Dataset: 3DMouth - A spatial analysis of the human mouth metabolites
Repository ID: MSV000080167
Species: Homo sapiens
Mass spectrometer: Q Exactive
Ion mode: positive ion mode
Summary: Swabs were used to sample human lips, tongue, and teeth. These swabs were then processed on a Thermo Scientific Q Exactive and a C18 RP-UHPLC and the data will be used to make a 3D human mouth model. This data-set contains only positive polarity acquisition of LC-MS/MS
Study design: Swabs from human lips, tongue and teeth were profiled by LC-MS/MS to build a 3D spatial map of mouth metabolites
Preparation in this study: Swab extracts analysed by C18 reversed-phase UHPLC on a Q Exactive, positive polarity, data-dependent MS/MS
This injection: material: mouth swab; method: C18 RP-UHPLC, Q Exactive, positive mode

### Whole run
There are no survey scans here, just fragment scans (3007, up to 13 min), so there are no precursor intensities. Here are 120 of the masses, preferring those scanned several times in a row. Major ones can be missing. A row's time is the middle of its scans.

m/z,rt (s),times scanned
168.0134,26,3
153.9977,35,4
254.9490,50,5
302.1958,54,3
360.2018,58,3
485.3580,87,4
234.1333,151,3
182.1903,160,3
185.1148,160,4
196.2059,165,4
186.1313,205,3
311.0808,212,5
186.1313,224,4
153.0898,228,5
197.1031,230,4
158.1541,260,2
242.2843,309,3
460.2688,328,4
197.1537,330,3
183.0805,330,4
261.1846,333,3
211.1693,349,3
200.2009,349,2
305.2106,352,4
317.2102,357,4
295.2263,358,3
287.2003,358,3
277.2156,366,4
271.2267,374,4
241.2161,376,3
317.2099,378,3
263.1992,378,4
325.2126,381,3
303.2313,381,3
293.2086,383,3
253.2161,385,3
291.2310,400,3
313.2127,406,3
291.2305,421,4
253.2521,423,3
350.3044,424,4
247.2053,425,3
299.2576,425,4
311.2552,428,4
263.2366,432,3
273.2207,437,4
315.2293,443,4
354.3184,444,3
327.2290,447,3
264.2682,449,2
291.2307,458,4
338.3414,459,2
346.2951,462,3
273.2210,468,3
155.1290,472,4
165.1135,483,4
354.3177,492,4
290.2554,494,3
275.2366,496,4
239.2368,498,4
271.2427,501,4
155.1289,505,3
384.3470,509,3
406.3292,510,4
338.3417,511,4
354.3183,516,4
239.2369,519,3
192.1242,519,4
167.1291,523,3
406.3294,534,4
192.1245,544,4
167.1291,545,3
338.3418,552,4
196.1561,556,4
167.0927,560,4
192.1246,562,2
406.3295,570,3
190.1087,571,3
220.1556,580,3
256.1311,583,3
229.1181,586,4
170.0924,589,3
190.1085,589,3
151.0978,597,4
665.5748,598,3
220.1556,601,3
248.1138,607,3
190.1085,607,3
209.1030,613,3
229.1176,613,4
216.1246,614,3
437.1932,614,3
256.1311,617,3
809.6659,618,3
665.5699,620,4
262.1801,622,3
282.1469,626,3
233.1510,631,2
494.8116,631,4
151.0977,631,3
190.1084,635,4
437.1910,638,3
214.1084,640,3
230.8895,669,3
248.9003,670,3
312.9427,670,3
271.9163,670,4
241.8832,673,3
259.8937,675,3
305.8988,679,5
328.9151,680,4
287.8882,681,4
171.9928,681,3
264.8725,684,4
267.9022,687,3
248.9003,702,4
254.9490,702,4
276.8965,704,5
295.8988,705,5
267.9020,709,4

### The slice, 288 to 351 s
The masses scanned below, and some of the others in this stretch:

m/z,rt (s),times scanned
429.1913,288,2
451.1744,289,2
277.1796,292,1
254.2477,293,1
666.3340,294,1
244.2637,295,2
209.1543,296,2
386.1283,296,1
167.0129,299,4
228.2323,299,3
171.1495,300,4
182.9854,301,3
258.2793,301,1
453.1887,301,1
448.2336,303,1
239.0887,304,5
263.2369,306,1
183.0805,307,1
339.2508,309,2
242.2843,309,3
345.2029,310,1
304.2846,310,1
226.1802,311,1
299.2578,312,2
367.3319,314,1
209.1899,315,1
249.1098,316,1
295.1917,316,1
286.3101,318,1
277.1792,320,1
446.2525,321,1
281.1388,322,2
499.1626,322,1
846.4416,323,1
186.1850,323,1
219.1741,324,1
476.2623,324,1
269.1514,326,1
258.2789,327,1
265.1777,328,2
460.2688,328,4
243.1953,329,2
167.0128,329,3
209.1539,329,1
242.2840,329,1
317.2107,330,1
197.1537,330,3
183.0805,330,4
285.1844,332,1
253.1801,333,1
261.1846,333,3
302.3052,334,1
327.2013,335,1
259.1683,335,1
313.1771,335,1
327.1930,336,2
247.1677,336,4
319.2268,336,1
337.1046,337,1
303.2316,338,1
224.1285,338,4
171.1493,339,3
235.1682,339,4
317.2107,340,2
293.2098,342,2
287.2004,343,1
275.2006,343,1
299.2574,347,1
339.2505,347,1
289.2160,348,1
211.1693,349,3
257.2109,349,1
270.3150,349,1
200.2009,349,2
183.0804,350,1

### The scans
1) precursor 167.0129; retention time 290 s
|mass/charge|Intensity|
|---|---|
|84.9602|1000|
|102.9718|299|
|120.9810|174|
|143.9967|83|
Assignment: Reads as inorganic or metal-containing ion. Estimated probability 0.80.

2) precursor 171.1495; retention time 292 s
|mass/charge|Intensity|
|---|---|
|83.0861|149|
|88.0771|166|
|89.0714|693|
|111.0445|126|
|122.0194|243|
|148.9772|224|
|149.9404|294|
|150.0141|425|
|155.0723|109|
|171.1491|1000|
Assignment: Likely formula C9H18N2O ([M+H]+, ion C9H19N2O+).

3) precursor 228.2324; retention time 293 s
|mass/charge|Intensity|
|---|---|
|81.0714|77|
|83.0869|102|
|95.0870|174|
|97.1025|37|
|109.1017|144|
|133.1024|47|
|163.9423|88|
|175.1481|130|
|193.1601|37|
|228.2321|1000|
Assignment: The ion is C14H30NO+. A better scan would help confirm this.

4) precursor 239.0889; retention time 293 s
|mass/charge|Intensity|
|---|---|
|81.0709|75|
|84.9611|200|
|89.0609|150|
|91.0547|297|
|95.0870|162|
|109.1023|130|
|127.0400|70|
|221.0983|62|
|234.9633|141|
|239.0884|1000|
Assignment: The ion is C10H16NaO5+. This ion alone may not settle the call.

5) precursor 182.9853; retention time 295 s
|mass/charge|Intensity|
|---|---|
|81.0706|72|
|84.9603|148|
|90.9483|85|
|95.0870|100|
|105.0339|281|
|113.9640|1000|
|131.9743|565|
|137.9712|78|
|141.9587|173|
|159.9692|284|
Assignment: Reads as inorganic or metal-containing ion. Estimated probability 0.80.

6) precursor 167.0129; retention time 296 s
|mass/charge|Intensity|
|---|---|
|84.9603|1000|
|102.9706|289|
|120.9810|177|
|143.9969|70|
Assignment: Reads as inorganic or metal-containing ion. Estimated probability 0.80.

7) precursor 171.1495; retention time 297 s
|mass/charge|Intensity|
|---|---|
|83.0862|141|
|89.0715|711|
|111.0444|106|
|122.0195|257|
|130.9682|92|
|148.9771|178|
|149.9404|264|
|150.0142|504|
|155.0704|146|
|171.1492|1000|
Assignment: Likely formula C9H18N2O ([M+H]+, ion C9H19N2O+).

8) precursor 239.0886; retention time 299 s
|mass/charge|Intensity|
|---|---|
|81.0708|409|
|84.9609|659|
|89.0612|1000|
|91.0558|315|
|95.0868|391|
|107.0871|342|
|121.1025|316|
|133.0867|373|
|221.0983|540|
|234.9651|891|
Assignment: Low-mass fragments fit 133.0867 C6H13O3+, 81.0708 C6H9+.

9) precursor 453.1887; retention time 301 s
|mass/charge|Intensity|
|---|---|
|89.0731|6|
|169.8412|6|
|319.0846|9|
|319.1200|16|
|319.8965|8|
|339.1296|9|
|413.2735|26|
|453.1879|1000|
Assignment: The ion is C24H30NaO7+. This ion alone may not settle the call.

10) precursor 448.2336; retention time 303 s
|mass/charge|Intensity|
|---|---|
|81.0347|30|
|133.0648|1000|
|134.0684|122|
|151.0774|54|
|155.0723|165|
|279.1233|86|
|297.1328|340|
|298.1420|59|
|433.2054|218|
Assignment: Likely formula C24H30O7 ([M+NH4]+, ion C24H34NO7+). A better scan would help confirm this. Estimated probability 0.81.
Peak formulas, by exact mass: 133.0648 C9H9O+ | 279.1233 C15H19O5+ | 297.1328 C15H21O6+

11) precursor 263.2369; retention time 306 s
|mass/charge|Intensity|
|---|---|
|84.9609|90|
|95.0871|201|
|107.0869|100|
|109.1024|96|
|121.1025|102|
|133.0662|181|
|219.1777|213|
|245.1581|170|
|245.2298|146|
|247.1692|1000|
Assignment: The ion is C18H31O+. Much of the strong signal is not assigned to this ion.

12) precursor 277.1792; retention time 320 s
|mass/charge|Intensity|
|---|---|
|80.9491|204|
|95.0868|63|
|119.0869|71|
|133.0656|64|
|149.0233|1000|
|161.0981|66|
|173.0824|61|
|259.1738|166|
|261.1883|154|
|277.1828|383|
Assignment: Ion formula probably C17H25O3+. A better scan would help confirm this. Estimated probability 0.71.
Peak formulas, by exact mass: 95.0868 C7H11+ | 119.0869 C9H11+ | 133.0656 C9H9O+ | 149.0233 C8H5O3+ | 277.1828 C17H25O3+ precursor

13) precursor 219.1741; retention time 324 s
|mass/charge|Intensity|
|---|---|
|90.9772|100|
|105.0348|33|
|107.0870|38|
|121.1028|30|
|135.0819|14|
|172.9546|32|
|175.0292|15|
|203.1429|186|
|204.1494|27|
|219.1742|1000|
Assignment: Ion formula probably C15H23O+.

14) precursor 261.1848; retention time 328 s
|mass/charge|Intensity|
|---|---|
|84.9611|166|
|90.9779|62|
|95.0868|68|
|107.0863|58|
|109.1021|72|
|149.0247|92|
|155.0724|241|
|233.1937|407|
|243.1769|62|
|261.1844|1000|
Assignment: Ion formula probably C17H25O2+.

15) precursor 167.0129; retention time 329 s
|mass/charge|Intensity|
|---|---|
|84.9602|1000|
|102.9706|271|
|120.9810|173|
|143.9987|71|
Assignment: Reads as inorganic or metal-containing ion. Estimated probability 0.80.

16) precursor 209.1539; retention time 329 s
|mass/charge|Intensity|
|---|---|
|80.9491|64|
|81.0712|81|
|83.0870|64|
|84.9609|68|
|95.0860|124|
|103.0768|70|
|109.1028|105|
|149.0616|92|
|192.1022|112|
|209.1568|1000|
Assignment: Low-mass fragments fit 95.0860 C7H11+.

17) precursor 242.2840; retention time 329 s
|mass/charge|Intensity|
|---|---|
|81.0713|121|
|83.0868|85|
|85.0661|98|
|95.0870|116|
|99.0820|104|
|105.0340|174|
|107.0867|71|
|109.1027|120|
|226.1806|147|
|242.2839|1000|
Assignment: Ion formula probably C16H36N+.

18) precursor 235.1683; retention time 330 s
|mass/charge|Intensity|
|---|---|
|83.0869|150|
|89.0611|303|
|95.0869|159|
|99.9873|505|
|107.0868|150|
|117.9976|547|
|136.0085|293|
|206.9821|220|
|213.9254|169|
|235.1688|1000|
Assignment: Unknown.

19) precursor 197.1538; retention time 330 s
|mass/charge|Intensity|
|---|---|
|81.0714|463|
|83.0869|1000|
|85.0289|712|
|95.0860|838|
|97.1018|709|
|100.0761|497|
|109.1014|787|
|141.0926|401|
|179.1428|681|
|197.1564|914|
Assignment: Neutral losses: H2O to 179.1428, C4H8 to 141.0926. Low-mass fragments fit 109.1014 C8H13+, 97.1018 C7H13+, 95.0860 C7H11+, 85.0289 C4H5O2+.

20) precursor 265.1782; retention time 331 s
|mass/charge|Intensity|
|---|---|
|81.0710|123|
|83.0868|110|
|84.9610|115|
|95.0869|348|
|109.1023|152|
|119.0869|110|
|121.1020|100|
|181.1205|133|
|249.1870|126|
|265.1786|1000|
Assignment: Ion formula probably C14H26NaO3+. This ion alone may not settle the call. Estimated probability 0.53.
Peak formulas, by exact mass: 81.0710 C6H9+ | 83.0868 C6H11+ | 95.0869 C7H11+ | 109.1023 C8H13+ | 119.0869 C9H11+ | 121.1020 C9H13+ | 181.1205 C9H18NaO2+ loss of C5H8O | 265.1786 C14H26NaO3+ precursor

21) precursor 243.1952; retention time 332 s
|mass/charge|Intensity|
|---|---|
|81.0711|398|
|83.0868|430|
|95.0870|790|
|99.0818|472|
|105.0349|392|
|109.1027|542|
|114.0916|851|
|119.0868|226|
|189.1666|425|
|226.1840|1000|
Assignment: Ion formula probably C14H27O3+. This spectrum alone may not be enough to confirm it.

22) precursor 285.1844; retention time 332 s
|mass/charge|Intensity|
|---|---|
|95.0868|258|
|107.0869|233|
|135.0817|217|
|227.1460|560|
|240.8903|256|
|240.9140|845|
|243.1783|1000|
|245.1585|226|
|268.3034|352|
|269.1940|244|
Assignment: Low-mass fragments fit 135.0817 C9H11O+.

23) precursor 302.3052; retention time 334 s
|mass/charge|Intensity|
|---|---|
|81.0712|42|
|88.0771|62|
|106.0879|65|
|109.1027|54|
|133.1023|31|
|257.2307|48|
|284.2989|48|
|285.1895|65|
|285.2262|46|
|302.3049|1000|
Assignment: Ion formula probably C18H40NO2+.

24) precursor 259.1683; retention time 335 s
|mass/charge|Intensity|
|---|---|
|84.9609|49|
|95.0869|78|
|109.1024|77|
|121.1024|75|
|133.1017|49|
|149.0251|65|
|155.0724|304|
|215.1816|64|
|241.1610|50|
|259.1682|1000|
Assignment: Low-mass fragments fit 133.1017 C10H13+, 121.1024 C9H13+.

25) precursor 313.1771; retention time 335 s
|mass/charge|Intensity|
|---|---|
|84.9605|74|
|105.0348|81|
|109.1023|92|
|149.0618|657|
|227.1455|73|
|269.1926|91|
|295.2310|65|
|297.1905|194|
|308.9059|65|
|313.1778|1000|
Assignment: Low-mass fragments fit 109.1023 C8H13+.

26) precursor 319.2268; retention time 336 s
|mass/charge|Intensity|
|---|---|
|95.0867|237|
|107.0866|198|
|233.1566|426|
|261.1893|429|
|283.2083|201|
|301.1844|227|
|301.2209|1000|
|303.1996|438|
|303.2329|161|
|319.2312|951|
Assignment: Low-mass fragments fit 107.0866 C8H11+, 95.0867 C7H11+.

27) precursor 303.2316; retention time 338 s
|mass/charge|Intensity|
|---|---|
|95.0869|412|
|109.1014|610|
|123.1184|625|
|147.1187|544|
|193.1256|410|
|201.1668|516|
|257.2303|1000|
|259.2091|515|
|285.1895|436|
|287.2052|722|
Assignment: The ion is C20H31O2+.

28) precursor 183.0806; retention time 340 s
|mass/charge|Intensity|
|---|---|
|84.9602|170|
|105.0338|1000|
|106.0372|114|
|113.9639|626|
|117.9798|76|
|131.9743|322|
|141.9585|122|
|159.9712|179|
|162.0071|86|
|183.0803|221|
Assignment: C13H10O, seen as [M+H]+; assigned to Benzophenone, O=C(c1ccccc1)c1ccccc1. Much of the strong signal is not assigned to this ion.

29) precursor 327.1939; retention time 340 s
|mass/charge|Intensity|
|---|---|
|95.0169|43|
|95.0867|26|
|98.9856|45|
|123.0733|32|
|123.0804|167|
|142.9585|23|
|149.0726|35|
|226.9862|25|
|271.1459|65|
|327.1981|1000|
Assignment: Low-mass fragments fit 95.0867 C7H11+. Tentative formulas, best first: C14H32O6P+, score 0.09.

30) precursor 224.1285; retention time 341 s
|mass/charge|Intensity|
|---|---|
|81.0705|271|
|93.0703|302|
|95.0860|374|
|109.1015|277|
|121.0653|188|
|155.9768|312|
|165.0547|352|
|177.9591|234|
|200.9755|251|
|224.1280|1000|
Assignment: Ion formula probably C12H18NO3+.

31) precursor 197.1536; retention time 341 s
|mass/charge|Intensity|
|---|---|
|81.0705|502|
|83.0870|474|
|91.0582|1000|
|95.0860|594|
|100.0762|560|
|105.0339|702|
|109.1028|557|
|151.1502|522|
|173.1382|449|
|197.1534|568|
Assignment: The ion is C12H21O2+.

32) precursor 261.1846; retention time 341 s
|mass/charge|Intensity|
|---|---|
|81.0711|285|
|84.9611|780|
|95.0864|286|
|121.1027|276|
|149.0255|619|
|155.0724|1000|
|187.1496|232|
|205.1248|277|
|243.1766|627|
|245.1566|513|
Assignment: Low-mass fragments fit 95.0864 C7H11+.

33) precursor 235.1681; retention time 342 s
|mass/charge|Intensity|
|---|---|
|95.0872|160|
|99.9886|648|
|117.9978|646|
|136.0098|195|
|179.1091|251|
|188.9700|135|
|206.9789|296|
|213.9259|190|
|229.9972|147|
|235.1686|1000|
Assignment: Ion formula probably C13H24NaO2+. This ion alone may not settle the call. Much of the strong signal is not assigned to this ion.

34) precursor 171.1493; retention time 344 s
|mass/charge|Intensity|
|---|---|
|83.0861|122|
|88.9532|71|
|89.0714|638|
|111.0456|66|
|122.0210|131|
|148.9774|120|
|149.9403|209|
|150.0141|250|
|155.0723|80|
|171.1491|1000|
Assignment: Likely formula C9H18N2O ([M+H]+, ion C9H19N2O+).

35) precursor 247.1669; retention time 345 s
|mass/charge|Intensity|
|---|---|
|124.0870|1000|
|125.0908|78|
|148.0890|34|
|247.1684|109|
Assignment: Ion formula probably C12H19N6+. A better scan would help confirm this. Estimated probability 0.73.
Peak formulas, by exact mass: 124.0870 C6H10N3+ | 247.1684 C12H19N6+ precursor

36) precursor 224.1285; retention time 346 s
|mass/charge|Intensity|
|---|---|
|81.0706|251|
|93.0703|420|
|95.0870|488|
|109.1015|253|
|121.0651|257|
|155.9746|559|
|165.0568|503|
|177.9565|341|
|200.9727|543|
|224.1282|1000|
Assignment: Ion formula probably C12H18NO3+. Much of the strong signal is not assigned to this ion.

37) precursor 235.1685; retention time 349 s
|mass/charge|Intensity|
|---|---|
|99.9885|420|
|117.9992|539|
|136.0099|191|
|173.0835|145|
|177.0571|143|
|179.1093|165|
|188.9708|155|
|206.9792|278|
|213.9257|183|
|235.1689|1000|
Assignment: Ion formula probably C15H23O2+. This spectrum alone may not be enough to confirm it. Much of the strong signal is not assigned to this ion.

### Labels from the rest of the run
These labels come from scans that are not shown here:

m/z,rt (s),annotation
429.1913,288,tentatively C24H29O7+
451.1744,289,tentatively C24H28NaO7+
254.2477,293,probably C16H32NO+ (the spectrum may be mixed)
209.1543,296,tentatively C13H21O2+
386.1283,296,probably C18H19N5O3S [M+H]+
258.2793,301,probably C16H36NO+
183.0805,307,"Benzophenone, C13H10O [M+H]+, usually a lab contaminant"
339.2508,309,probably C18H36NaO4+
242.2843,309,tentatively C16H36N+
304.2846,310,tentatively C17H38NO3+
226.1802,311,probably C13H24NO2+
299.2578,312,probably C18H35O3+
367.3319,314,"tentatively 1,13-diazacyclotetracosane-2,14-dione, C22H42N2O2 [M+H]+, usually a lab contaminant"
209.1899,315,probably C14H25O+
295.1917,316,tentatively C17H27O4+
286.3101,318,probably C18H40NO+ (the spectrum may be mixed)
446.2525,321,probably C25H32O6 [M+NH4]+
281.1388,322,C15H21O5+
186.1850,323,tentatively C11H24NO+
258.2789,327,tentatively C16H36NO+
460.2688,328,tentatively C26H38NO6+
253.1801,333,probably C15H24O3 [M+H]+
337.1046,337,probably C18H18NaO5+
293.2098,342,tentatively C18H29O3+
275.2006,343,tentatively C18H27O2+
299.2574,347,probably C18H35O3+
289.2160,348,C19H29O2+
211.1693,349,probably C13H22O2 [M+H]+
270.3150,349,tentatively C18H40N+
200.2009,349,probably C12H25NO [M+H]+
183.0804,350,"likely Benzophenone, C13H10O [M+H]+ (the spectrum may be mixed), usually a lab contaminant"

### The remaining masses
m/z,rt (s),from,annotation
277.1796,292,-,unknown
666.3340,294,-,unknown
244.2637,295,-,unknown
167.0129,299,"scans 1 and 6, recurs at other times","probably an inorganic or metal-containing ion (perhaps background, or a peak's tail)"
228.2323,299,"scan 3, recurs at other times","probably C14H30NO+ (perhaps background, or a peak's tail)"
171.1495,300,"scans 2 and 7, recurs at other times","probably C9H18N2O [M+H]+ (perhaps background, or a peak's tail)"
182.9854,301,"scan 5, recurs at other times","probably an inorganic or metal-containing ion (perhaps background, or a peak's tail)"
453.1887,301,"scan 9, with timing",probably [M+Na]+ of the molecule that gives 448.2336 (C24H30O7)
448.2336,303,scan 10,probably C24H30O7 [M+NH4]+
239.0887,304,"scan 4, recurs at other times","probably C10H16NaO5+ (perhaps background, or a peak's tail)"
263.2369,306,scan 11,probably C18H31O+ (the spectrum may be mixed)
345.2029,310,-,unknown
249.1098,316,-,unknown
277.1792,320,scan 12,tentatively C17H25O3+
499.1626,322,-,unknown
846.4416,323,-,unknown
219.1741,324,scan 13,tentatively C15H23O+
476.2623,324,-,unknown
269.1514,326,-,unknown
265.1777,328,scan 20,tentatively C14H26NaO3+
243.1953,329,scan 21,tentatively C14H27O3+
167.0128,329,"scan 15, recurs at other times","probably an inorganic or metal-containing ion (perhaps background, or a peak's tail)"
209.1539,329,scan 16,unknown
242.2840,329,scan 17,tentatively C16H36N+
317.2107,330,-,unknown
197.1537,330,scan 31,probably C12H21O2+
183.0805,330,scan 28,"likely Benzophenone, C13H10O [M+H]+ (the spectrum may be mixed), usually a lab contaminant"
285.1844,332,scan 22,unknown
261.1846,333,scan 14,tentatively C17H25O2+
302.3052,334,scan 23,tentatively C18H40NO2+
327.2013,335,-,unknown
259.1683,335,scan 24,unknown
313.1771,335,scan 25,unknown
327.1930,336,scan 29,unknown
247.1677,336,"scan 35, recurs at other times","tentatively C12H19N6+ (perhaps background, or a peak's tail)"
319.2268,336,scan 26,unknown
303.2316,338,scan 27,probably C20H31O2+
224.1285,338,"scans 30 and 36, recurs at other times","tentatively C12H18NO3+ (perhaps background, or a peak's tail)"
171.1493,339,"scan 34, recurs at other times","probably C9H18N2O [M+H]+ (perhaps background, or a peak's tail)"
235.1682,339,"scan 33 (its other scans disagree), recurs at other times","tentatively C13H24NaO2+ (the spectrum may be mixed) (perhaps background, or a peak's tail)"
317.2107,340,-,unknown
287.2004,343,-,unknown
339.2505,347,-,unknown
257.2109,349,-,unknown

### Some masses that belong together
- At 303 s, 2 masses probably come from one molecule, C24H30O7: 448.2336 [M+NH4]+ and 453.1887 [M+Na]+.